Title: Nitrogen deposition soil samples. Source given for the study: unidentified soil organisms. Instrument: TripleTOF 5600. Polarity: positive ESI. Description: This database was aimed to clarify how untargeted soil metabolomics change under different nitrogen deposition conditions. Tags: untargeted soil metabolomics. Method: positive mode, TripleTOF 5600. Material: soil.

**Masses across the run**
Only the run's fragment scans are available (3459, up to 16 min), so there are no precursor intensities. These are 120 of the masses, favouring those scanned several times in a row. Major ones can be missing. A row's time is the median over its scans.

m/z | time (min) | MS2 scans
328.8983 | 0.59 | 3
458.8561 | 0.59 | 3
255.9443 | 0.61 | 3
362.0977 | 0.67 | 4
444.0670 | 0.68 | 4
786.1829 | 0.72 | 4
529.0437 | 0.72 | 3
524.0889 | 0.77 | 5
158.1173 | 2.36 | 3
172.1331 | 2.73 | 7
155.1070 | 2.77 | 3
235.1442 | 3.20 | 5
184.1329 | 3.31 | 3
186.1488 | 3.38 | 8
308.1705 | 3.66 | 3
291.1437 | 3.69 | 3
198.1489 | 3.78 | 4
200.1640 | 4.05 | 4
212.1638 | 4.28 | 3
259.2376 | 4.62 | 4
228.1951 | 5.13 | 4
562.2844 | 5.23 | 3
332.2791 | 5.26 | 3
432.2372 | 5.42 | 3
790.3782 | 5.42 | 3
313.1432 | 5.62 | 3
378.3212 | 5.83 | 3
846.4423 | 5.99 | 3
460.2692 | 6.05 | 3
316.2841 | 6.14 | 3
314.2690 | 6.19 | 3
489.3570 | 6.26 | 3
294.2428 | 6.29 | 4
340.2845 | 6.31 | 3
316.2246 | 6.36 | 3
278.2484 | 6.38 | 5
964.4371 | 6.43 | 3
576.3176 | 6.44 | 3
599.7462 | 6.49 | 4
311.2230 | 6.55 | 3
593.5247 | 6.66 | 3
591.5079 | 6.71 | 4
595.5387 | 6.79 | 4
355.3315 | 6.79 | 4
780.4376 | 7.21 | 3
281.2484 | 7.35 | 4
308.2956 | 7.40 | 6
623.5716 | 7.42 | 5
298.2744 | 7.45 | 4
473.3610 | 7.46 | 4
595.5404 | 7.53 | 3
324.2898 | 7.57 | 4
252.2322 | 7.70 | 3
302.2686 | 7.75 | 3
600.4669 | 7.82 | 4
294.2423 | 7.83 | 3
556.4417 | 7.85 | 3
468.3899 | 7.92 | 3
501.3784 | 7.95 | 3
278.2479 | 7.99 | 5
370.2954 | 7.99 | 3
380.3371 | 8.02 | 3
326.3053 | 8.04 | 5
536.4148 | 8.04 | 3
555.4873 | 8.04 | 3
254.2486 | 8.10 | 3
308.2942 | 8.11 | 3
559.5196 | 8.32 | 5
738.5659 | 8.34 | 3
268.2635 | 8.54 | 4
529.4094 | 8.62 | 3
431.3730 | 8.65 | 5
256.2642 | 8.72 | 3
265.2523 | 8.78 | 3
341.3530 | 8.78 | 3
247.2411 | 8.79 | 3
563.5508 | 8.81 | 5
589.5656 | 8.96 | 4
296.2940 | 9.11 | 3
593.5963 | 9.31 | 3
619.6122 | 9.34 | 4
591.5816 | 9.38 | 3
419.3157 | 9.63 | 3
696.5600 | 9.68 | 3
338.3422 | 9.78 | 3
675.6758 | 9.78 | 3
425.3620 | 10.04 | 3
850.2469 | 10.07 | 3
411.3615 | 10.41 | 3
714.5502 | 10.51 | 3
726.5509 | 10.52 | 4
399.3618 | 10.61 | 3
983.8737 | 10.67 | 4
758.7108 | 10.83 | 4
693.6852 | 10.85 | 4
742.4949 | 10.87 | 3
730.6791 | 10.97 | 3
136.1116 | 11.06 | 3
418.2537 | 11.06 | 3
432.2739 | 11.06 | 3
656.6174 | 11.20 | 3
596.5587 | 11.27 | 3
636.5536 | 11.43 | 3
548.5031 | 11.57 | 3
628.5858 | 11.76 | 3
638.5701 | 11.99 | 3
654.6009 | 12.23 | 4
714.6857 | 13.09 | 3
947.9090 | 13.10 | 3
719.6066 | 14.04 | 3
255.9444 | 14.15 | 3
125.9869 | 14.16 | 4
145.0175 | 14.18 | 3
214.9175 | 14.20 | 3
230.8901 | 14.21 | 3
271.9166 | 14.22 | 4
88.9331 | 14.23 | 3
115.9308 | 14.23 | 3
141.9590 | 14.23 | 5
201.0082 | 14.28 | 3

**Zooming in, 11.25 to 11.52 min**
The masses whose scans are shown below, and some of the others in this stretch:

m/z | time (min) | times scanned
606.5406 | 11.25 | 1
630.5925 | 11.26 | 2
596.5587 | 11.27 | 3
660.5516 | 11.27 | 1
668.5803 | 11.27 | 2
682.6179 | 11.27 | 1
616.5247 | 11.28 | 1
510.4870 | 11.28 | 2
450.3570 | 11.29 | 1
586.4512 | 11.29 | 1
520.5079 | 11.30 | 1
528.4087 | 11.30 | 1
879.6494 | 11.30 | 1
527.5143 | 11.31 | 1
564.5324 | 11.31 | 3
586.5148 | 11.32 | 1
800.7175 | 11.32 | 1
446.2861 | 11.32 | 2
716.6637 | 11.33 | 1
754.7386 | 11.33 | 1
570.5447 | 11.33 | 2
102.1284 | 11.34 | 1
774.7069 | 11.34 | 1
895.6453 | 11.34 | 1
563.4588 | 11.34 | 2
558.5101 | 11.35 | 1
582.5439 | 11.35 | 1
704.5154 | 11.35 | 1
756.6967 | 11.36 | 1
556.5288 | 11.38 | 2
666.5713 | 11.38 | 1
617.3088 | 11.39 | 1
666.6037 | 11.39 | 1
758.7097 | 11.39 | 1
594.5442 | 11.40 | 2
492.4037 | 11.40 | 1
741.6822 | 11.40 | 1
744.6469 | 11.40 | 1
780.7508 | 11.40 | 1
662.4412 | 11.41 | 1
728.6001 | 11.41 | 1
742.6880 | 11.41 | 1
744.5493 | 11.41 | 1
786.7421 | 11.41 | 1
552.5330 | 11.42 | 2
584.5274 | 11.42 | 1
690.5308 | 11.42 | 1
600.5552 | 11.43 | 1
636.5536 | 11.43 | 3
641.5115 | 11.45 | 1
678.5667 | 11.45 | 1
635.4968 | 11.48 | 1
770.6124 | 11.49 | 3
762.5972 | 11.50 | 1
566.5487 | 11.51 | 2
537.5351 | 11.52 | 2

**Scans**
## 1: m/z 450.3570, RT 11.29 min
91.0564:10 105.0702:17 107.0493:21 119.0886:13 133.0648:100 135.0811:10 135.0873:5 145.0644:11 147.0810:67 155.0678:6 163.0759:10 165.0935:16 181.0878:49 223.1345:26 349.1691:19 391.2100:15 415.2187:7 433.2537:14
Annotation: Best ion formula, uncertain: C27H48NO4+.
Annotated peaks:
- m/z 105.0702 C8H9+
- m/z 107.0493 C7H7O+
- m/z 133.0648 C9H9O+
- m/z 135.0811 C9H11O+
- m/z 145.0644 C10H9O+
- m/z 147.0810 C10H11O+
- m/z 163.0759 C10H11O2+
- m/z 181.0878 C10H13O3+
- m/z 223.1345 C13H19O3+

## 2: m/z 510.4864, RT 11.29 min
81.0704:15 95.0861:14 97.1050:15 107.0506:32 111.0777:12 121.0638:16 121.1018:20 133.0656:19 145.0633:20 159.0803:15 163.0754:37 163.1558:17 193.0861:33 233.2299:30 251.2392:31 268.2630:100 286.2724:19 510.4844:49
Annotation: Best ion formula, uncertain: C32H64NO3+. A better scan would help confirm this.
Annotated peaks:
- m/z 81.0704 C6H9+
- m/z 95.0861 C7H11+
- m/z 107.0506 C7H7O+
- m/z 121.1018 C9H13+
- m/z 133.0656 C9H9O+
- m/z 251.2392 C17H31O+
- m/z 268.2630 C17H34NO+
- m/z 510.4844 C32H64NO3+ (precursor)

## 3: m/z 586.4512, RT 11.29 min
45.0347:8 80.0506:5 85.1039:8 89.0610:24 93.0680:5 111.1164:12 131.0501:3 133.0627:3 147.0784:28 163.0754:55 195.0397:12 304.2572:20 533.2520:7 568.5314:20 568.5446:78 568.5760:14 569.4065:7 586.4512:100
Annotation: Best ion formula, uncertain: C29H64NO10+. The call may need more than this one scan.

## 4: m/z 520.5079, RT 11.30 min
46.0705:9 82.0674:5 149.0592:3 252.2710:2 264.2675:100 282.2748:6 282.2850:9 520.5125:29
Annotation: The fragments point to ceramide: Cer 18:1;O2/16:0, C34H67NO3, [M+H-H2O]+.
Annotated peaks:
- m/z 264.2675 C18H34N+
- m/z 520.5125 C34H66NO2+ (precursor)

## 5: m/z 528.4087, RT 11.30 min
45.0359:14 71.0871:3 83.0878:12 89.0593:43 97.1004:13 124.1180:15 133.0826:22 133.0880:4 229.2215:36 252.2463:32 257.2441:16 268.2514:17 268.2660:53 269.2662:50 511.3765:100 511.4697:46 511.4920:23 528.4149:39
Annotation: Best ion formula, uncertain: C26H58NO9+.

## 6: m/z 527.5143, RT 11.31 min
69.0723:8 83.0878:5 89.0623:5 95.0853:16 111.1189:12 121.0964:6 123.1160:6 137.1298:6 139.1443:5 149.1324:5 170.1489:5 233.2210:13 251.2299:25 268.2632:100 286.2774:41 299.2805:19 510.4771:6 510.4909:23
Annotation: Best ion formula, uncertain: C32H67N2O3+.
Annotated peaks:
- m/z 95.0853 C7H11+
- m/z 121.0964 C4H13N2O2+
- m/z 123.1160 C9H15+
- m/z 149.1324 C11H17+
- m/z 268.2632 C17H34NO+
- m/z 510.4909 C32H64NO3+

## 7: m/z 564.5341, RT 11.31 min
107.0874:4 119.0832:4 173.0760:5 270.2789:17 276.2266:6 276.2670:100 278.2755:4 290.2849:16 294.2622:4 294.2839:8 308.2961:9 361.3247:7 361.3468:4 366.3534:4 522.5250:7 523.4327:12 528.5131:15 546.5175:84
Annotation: Best ion formula, uncertain: C36H70NO3+. A better scan would help confirm this.

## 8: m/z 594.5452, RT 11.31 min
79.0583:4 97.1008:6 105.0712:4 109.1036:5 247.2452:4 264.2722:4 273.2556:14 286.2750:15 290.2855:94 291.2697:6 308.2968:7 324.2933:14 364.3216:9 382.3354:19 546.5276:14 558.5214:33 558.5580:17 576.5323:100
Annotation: Probably Cer 37:2;O3, C37H71NO4, as [M+H]+.
Annotated peaks:
- m/z 97.1008 C7H13+
- m/z 105.0712 C8H9+
- m/z 286.2750 C17H36NO2+
- m/z 290.2855 C20H36N+
- m/z 291.2697 C20H35O+
- m/z 308.2968 C20H38NO+
- m/z 364.3216 C23H42NO2+
- m/z 382.3354 C23H44NO3+
- m/z 546.5276 C36H68NO2+
- m/z 576.5323 C37H70NO3+

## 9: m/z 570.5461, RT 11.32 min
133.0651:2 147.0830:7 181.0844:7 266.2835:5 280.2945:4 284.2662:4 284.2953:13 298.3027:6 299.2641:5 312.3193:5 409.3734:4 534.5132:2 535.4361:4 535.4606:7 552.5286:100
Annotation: Best ion formula, uncertain: C35H72NO4+. Another ion of the same compound would help confirm this.

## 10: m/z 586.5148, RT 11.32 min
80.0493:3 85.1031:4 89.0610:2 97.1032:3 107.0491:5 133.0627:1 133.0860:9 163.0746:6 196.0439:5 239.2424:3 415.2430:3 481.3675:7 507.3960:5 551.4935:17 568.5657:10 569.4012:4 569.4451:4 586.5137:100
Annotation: Best ion formula, uncertain: C36H69NNaO3+. Another ion of the same compound would help confirm this.

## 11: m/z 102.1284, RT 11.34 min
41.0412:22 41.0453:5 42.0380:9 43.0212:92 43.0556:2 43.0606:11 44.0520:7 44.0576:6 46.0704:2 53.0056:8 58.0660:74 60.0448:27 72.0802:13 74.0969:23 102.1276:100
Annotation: C6H16N+; most likely C6H15N as [M+H]+. No structure assigned.

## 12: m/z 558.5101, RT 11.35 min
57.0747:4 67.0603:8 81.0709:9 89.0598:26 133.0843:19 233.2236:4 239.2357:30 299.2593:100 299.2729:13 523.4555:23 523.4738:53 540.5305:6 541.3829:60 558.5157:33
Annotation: The fragments point to diacylglycerol: DG 15:0_15:0, C33H64O5, [M+NH4]+.
Annotated peaks:
- m/z 81.0709 C6H9+
- m/z 239.2357 C16H31O+
- m/z 299.2593 C18H35O3+
- m/z 299.2729 C22H35+
- m/z 523.4738 C33H63O4+
- m/z 558.5157 C33H68NO5+ (precursor)

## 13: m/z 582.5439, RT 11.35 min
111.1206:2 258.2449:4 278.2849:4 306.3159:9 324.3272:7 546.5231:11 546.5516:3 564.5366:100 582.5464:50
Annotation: C36H72NO4+; most likely C36H71NO4 as [M+H]+. No structure assigned.
Annotated peaks:
- m/z 258.2449 C15H32NO2+
- m/z 278.2849 C19H36N+
- m/z 306.3159 C21H40N+
- m/z 324.3272 C21H42NO+
- m/z 546.5231 C36H68NO2+
- m/z 564.5366 C36H70NO3+
- m/z 582.5464 C36H72NO4+ (precursor)

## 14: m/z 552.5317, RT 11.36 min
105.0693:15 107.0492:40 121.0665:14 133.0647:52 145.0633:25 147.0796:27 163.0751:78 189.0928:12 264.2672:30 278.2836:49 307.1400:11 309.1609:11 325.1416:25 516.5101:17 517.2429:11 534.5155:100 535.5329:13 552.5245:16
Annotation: The ion is C35H70NO3+.

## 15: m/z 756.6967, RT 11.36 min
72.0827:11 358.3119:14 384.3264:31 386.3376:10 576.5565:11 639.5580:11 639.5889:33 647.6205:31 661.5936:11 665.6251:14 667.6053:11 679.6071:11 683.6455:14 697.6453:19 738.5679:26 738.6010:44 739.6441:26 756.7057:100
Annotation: Unassigned.

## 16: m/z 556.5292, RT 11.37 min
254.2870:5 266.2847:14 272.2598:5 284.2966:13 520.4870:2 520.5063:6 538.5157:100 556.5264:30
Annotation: The ion is C34H70NO4+.

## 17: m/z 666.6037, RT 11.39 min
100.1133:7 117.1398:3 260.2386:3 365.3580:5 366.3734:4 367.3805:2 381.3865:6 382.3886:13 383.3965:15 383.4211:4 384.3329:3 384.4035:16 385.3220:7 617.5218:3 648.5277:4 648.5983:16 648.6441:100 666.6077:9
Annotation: Mass differences fit H2O to 648.5983. Small ions: 100.1133 C6H14N+.

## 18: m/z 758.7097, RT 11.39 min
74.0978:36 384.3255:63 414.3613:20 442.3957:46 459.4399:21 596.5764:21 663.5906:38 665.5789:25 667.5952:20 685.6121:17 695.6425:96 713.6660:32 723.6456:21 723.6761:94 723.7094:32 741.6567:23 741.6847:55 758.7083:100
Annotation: Mass differences fit NH3 to 741.6847, H2O + NH3 to 723.6761. Small ions: 74.0978 C4H12N+. Ranked ion formulas (unconfirmed): C48H92N3O3+, score 0.41.

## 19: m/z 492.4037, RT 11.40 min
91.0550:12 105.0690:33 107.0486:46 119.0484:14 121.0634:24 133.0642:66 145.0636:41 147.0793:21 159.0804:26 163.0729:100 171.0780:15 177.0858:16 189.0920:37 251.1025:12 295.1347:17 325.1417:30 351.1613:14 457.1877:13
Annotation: Small ions: 91.0550 C7H7+.

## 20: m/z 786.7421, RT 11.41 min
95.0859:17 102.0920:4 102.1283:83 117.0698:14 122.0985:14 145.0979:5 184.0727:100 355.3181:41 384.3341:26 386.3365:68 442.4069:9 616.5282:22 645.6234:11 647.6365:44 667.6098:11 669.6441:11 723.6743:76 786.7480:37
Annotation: Small ions: 117.0698 C9H9+, 102.1283 C6H16N+, 95.0859 C7H11+.

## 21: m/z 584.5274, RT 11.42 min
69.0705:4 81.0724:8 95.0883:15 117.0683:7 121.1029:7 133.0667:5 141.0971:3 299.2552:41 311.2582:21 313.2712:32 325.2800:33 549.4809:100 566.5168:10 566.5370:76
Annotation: The ion is C35H70NO5+. A better scan would help confirm this.

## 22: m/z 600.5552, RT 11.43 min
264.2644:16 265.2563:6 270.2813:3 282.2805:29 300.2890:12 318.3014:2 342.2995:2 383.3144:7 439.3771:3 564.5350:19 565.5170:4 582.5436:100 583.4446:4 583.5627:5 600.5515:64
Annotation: Mass differences fit H2O to 582.5436, 2 H2O to 564.5350. Ranked ion formulas (unconfirmed): C36H74NO5+, score 0.96. If right, neutral C36H73NO5, [M+H]+. Assuming C36H74NO5+: assigned ions: 582.5436 C36H72NO4+, 564.5350 C36H70NO3+, 300.2890 C18H38NO2+, 282.2805 C18H36NO+.

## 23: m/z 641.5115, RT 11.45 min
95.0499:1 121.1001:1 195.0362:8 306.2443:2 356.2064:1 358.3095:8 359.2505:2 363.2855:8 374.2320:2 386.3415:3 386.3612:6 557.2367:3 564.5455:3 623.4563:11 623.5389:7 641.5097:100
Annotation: The ion is C39H70NaO5+. Another ion of the same compound would help confirm this.

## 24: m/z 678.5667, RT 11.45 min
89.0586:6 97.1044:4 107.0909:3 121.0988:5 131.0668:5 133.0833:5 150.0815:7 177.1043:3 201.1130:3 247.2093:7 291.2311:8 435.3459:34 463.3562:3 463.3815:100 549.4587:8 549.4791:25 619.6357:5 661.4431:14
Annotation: Precursor ion composition C41H76NO6+; no structure assigned.
Annotated peaks:
- m/z 291.2311 C19H31O2+
- m/z 435.3459 C27H47O4+
- m/z 463.3815 C29H51O4+
- m/z 549.4791 C34H63NO4+•

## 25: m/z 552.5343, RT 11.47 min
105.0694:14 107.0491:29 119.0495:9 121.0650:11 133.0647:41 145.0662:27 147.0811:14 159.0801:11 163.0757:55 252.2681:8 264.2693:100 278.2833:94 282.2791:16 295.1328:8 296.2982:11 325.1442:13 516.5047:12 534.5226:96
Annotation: Cer 35:1;O2, C35H69NO3, [M+H]+; ceramide by its class-specific fragments. Sum composition; the individual chains are not resolved.
Annotated peaks:
- m/z 105.0694 C8H9+
- m/z 107.0491 C7H7O+
- m/z 119.0495 C8H7O+
- m/z 121.0650 C8H9O+
- m/z 133.0647 C9H9O+
- m/z 147.0811 C10H11O+
- m/z 252.2681 C17H34N+
- m/z 264.2693 C18H34N+
- m/z 278.2833 C19H36N+
- m/z 282.2791 C18H36NO+
- m/z 534.5226 C35H68NO2+

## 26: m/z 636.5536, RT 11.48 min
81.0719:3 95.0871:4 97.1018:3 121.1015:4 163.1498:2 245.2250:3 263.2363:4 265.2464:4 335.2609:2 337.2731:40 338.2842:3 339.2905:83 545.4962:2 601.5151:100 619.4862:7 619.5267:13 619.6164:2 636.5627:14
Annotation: Level 3: DG 18:1_18:2 | C39H70O5 | [M+NH4]+. Chain lengths come from the fragments; sn-positions and double-bond positions are open.
Annotated peaks:
- m/z 121.1015 C9H13+
- m/z 337.2731 C21H37O3+
- m/z 339.2905 C21H39O3+
- m/z 619.5267 C39H71O5+
- m/z 636.5627 C39H74NO5+ (precursor)

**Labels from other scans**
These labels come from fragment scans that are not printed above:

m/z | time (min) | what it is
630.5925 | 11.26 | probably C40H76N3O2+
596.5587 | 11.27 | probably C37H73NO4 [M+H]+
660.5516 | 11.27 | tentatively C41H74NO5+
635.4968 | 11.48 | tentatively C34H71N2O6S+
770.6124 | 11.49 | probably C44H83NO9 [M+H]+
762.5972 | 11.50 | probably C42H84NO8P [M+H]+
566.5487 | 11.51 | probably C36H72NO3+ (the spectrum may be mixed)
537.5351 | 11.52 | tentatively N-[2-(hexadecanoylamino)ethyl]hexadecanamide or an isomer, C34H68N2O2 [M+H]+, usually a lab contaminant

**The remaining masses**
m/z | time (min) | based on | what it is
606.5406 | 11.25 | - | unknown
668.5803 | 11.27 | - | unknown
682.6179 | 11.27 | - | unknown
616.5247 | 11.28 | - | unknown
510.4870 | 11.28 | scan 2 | tentatively C32H64NO3+
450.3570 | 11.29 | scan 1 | tentatively C27H48NO4+
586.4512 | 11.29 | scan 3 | tentatively C29H64NO10+
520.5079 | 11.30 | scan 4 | Cer 18:1;O2/16:0, C34H67NO3 [M+H-H2O]+
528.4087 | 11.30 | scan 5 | tentatively C26H58NO9+
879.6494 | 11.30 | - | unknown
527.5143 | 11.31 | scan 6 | tentatively C32H67N2O3+
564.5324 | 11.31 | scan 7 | tentatively C36H70NO3+
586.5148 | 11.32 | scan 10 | tentatively C36H69NNaO3+
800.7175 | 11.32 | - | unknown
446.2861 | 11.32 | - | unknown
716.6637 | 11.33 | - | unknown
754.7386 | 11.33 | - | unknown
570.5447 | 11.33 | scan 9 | tentatively C35H72NO4+
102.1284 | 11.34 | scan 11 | probably C6H15N [M+H]+
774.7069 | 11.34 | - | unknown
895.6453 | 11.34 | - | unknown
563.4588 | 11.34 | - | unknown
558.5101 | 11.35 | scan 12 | DG 15:0_15:0, C33H64O5 [M+NH4]+
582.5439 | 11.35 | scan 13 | probably C36H71NO4 [M+H]+
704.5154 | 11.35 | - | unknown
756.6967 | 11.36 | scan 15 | unknown
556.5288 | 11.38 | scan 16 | probably C34H70NO4+
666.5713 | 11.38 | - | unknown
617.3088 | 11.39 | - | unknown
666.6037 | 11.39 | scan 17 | unknown
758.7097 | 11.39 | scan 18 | unknown
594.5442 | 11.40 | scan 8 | likely Cer 37:2;O3, C37H71NO4 [M+H]+
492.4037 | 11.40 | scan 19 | unknown
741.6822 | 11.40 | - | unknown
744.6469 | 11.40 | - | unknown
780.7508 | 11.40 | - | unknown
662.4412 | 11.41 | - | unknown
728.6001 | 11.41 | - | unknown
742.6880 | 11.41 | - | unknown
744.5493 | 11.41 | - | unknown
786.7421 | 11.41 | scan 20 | unknown
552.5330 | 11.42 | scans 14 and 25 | Cer 35:1;O2, C35H69NO3 [M+H]+
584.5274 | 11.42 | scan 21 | probably C35H70NO5+
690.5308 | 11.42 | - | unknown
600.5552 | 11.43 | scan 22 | unknown
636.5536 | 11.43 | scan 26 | DG 18:1_18:2, C39H70O5 [M+NH4]+
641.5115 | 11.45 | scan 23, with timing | probably [M+Na]+ of the molecule that gives 636.5536 (DG 18:1_18:2)
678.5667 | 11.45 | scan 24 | C41H76NO6+

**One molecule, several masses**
- At 11.43 min, 2 masses probably come from one molecule, DG 18:1_18:2 (C39H70O5): 636.5536 [M+NH4]+ and 641.5115 [M+Na]+.